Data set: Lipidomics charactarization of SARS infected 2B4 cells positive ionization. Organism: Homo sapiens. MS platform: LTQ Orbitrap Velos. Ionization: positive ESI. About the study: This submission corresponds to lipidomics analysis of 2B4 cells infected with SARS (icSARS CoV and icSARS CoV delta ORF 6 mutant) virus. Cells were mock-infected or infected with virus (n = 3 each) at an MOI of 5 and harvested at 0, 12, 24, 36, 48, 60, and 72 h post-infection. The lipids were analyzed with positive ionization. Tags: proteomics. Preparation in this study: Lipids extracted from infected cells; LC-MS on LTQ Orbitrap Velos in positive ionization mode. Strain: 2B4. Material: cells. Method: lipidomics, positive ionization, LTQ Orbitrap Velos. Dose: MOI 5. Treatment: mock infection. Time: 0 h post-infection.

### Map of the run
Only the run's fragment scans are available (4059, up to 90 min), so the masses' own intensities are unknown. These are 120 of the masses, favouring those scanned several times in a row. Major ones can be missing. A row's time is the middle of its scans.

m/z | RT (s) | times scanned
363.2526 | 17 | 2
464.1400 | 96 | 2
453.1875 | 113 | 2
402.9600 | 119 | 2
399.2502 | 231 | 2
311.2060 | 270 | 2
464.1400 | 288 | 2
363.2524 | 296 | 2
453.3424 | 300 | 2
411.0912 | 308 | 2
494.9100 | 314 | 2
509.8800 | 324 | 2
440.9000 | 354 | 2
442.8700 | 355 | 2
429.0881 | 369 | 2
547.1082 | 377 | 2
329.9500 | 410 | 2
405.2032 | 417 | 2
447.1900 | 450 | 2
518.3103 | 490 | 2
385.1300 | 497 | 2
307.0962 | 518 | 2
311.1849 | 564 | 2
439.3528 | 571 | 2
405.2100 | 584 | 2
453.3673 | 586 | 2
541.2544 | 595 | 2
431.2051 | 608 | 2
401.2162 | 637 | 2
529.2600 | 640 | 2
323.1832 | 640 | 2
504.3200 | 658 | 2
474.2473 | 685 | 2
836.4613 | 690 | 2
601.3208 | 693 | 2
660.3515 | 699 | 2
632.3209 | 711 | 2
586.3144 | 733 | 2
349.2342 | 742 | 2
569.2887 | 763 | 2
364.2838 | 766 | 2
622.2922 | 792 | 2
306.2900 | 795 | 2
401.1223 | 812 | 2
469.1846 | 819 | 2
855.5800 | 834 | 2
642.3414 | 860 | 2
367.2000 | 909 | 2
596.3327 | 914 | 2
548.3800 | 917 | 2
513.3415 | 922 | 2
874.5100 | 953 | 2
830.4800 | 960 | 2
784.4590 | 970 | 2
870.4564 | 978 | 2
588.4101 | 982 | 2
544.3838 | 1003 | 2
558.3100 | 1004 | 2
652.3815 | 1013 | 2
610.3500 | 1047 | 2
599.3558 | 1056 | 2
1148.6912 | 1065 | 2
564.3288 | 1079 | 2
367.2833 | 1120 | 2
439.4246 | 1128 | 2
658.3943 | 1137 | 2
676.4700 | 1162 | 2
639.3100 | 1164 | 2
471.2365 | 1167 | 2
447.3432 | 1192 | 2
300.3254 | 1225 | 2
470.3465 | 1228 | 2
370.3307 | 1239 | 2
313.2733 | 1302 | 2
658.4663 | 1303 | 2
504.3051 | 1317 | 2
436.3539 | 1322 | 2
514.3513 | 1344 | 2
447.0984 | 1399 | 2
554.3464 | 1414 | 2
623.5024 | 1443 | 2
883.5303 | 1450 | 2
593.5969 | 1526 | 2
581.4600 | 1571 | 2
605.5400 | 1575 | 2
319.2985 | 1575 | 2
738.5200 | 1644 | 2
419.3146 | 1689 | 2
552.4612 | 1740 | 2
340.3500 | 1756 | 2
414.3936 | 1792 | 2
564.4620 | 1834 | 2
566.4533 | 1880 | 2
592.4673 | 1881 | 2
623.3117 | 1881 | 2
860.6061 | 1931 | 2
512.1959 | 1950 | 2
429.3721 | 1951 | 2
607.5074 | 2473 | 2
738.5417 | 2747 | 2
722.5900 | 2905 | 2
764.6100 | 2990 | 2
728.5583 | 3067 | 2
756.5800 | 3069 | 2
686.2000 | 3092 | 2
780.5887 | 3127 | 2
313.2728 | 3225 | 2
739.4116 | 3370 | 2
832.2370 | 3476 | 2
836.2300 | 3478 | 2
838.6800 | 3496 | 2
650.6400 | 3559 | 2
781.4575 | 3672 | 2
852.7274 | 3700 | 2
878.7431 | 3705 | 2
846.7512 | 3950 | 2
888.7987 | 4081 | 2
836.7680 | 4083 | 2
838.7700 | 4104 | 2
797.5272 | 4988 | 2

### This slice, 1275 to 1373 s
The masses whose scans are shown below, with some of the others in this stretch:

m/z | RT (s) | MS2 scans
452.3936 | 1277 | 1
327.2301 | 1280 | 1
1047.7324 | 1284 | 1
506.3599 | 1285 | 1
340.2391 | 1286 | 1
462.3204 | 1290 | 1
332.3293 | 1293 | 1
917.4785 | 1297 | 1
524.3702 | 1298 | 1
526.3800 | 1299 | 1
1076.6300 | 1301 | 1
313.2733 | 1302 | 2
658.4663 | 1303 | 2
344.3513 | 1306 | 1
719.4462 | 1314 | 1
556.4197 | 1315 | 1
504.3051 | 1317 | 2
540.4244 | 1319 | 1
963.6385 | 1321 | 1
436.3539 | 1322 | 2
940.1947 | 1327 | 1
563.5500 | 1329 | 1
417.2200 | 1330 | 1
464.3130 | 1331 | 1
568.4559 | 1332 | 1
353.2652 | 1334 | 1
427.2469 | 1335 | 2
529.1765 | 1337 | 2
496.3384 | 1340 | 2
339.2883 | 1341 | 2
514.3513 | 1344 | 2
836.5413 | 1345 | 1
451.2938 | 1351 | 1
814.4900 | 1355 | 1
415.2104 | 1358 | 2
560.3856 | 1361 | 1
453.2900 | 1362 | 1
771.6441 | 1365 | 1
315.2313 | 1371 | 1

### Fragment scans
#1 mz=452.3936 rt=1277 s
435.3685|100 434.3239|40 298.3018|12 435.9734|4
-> [M+NH4]+ of C24H50O6; a weak lead is CCCCCCCCCCCCCCOCCOCCOCCOCCOCCO or something close to it. A better scan would help confirm this.
Peak formulas, by exact mass:
- m/z 435.3685 C24H51O6+ (NH3 lost)

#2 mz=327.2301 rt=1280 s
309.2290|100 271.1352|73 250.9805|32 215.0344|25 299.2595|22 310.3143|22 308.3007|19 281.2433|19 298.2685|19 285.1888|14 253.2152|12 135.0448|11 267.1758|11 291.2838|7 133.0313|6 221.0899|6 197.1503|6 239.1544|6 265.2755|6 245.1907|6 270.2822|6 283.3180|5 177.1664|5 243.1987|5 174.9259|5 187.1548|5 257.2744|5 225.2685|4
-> Best ion formula, uncertain: C22H31O2+. A better scan would help confirm this. Some main peaks are unassigned, so the spectrum may be mixed.

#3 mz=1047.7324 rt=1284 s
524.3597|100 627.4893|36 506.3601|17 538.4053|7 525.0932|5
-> Ion formula C52H109N2O14P2+; adduct and structure open. A better scan would help confirm this. Some main peaks are unassigned, so the spectrum may be mixed.

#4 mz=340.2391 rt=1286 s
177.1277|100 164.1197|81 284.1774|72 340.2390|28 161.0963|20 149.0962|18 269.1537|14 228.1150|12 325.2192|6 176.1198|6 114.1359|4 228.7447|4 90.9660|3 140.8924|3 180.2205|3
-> Neutral losses: C4H8 to 284.1774. Fragments with one fitting formula: 149.0962 C10H13O+. Ranked ion formulas (unconfirmed): C19H35NO2P+, score 0.13. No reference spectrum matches.

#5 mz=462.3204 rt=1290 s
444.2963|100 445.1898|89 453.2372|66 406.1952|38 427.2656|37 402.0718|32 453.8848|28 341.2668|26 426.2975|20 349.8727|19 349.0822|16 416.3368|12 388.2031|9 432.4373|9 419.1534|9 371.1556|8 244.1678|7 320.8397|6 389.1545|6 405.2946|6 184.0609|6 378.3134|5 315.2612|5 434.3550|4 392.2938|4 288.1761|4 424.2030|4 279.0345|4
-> Best ion formula, uncertain: C27H44NO5+. A better scan would help confirm this. Some main peaks are unassigned, so the spectrum may be mixed.

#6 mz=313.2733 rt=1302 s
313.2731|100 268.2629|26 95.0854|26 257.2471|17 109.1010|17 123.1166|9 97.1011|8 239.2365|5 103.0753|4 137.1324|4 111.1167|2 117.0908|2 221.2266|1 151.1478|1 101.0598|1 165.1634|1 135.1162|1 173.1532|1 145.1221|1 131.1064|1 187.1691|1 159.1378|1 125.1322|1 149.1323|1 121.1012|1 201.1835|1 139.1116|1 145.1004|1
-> Ion formula C19H37O3+; adduct and structure open.
Peak formulas, by exact mass:
- m/z 313.2731 C19H37O3+ precursor
- m/z 257.2471 C16H33O2+ (C3H4O lost)
- m/z 239.2365 C16H31O+ (C3H6O2 lost)
- m/z 221.2266 C16H29+ (C3H8O3 lost)
- m/z 151.1478 C11H19+ (C8H18O3 lost)
- m/z 137.1324 C10H17+ (C9H20O3 lost)
- m/z 123.1166 C9H15+ (C10H22O3 lost)
- m/z 117.0908 C6H13O2+ (C13H24O lost)
- m/z 111.1167 C8H15+
- m/z 109.1010 C8H13+
- m/z 103.0753 C5H11O2+
- m/z 97.1011 C7H13+
- m/z 95.0854 C7H11+

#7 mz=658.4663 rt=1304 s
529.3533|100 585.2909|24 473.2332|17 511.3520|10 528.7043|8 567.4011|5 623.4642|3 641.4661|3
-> Ion C39H64NO7+, likely [M+NH4]+ of C39H60O7; structure open. A better scan would help confirm this.
Possible structures for C39H60O7 [M+NH4]+ (probability):
- CC(CO)(COC(=O)CCc1cc(C(C)(C)C)c(O)c(C(C)(C)C)c1)COC(=O)CCc1cc(C(C)(C)C)c(O)c(C(C)(C)C)c1 (in silico): 0.13
- other: 0.87
Peak formulas, by exact mass:
- m/z 529.3533 C32H49O6+ (C7H15NO lost)

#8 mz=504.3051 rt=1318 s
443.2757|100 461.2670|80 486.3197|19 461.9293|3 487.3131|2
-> A weak lead: LPE 18:0, C23H48NO7P, [M+Na]+.

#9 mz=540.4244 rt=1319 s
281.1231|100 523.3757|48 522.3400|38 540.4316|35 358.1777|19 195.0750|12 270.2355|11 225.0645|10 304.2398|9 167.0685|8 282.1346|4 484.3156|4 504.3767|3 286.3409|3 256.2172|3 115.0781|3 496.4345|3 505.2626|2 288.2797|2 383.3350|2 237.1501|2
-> Best ion formula, uncertain: C31H58NO6+.

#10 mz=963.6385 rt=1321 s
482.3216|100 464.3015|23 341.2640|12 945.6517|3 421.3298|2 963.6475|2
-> Elutes with scan 8, and the two masses fit one molecule, C23H48NO7P, as [M+Na]+ there and [2M+H]+ here. So this ion is probably C46H97N2O14P2+.
Peak formulas, by exact mass:
- m/z 963.6475 C46H97N2O14P2+ precursor
- m/z 464.3015 C26H42NO6+

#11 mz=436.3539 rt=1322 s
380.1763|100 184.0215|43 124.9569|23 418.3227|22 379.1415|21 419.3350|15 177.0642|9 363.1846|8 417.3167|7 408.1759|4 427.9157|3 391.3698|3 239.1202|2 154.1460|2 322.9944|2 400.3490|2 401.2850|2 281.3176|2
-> Best ion formula, uncertain: C23H51NO4P+. A better scan would help confirm this.

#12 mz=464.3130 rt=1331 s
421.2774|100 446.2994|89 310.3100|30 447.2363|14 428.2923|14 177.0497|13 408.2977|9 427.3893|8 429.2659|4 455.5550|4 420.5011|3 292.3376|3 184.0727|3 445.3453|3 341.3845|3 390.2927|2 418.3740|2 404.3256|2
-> Ion formula C23H47NO6P+; adduct and structure open. A better scan would help confirm this.

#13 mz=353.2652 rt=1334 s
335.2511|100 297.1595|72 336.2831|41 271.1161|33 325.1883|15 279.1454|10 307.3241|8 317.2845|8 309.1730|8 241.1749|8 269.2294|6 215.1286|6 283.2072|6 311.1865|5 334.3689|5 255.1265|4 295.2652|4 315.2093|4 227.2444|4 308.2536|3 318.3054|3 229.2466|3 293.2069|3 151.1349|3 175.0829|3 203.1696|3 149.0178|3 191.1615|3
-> Ion formula C19H38NaO4+; adduct and structure open. This ion alone may not settle the call. Some main peaks are unassigned, so the spectrum may be mixed.

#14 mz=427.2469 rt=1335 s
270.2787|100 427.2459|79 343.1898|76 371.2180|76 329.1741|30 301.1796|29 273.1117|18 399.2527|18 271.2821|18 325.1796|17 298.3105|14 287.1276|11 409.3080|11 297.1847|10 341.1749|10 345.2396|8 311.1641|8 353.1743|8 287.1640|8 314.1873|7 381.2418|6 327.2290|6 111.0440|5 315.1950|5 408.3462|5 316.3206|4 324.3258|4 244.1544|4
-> Ion C26H35O5+, likely [M+H]+ of C26H34O5; structure open.

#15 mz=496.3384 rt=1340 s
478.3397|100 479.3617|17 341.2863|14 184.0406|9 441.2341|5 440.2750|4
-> Ion formula C24H51NO7P+; adduct and structure open. A better scan would help confirm this. Some main peaks are unassigned, so the spectrum may be mixed.

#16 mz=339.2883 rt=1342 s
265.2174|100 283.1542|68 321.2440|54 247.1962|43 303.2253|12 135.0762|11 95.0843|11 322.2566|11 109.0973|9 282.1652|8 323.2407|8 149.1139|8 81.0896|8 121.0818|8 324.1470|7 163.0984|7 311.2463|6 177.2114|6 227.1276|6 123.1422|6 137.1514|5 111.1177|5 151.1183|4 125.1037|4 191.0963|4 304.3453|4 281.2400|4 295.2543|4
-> Best ion formula, uncertain: C21H39O3+. A better scan would help confirm this. Some main peaks are unassigned, so the spectrum may be mixed.

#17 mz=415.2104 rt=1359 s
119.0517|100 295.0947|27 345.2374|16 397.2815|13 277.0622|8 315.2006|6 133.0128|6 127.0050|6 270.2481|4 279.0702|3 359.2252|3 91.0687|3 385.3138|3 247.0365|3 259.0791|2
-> Best ion formula, uncertain: C24H31O6+. A better scan would help confirm this. Some main peaks are unassigned, so the spectrum may be mixed.

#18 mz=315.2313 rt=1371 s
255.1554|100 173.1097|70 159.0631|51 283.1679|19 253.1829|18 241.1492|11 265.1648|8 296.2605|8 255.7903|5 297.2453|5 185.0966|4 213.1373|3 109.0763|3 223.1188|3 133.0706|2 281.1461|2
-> Ion formula C21H31O2+; adduct and structure open. A better scan would help confirm this. Some main peaks are unassigned, so the spectrum may be mixed.

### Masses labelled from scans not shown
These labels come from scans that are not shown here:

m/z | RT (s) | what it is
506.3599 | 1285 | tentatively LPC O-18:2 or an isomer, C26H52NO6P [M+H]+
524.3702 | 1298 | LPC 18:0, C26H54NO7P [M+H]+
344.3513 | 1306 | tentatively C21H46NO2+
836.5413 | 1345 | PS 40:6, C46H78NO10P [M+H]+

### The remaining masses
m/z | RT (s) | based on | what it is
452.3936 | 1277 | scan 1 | tentatively CCCCCCCCCCCCCCOCCOCCOCCOCCOCCO or an isomer, C24H50O6 [M+NH4]+, usually a lab contaminant
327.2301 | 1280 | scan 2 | tentatively C22H31O2+ (the spectrum may be mixed)
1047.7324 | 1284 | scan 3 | probably C52H109N2O14P2+ (the spectrum may be mixed)
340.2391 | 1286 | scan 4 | no label
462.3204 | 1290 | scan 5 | tentatively C27H44NO5+ (the spectrum may be mixed)
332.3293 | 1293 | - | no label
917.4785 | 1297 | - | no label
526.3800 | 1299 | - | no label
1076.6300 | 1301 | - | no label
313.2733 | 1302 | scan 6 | C19H37O3+
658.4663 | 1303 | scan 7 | probably C39H60O7 [M+NH4]+
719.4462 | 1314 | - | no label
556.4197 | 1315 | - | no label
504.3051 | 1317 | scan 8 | tentatively LPE 18:0, C23H48NO7P [M+Na]+
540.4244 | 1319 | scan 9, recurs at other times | tentatively C31H58NO6+ (perhaps background, or a peak's tail)
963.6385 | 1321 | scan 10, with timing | probably [2M+H]+ of the molecule that gives 504.3051 (tentatively LPE 18:0)
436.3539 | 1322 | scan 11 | tentatively C23H51NO4P+
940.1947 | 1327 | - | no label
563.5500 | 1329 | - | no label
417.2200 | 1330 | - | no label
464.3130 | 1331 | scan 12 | probably C23H47NO6P+
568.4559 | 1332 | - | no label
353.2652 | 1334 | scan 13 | probably C19H38NaO4+ (the spectrum may be mixed)
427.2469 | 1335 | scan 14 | probably C26H34O5 [M+H]+
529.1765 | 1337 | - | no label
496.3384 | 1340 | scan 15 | probably C24H51NO7P+ (the spectrum may be mixed)
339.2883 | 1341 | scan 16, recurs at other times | tentatively C21H39O3+ (the spectrum may be mixed) (perhaps background, or a peak's tail)
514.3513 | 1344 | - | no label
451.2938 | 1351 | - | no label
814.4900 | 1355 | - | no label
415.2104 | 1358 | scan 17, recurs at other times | tentatively C24H31O6+ (the spectrum may be mixed) (perhaps background, or a peak's tail)
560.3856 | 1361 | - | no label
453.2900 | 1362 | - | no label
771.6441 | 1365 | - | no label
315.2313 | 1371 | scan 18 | probably C21H31O2+ (the spectrum may be mixed)

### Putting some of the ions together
- At 1317 s, 2 masses probably come from one molecule, tentatively LPE 18:0 (C23H48NO7P): 504.3051 [M+Na]+ and 963.6385 [2M+H]+.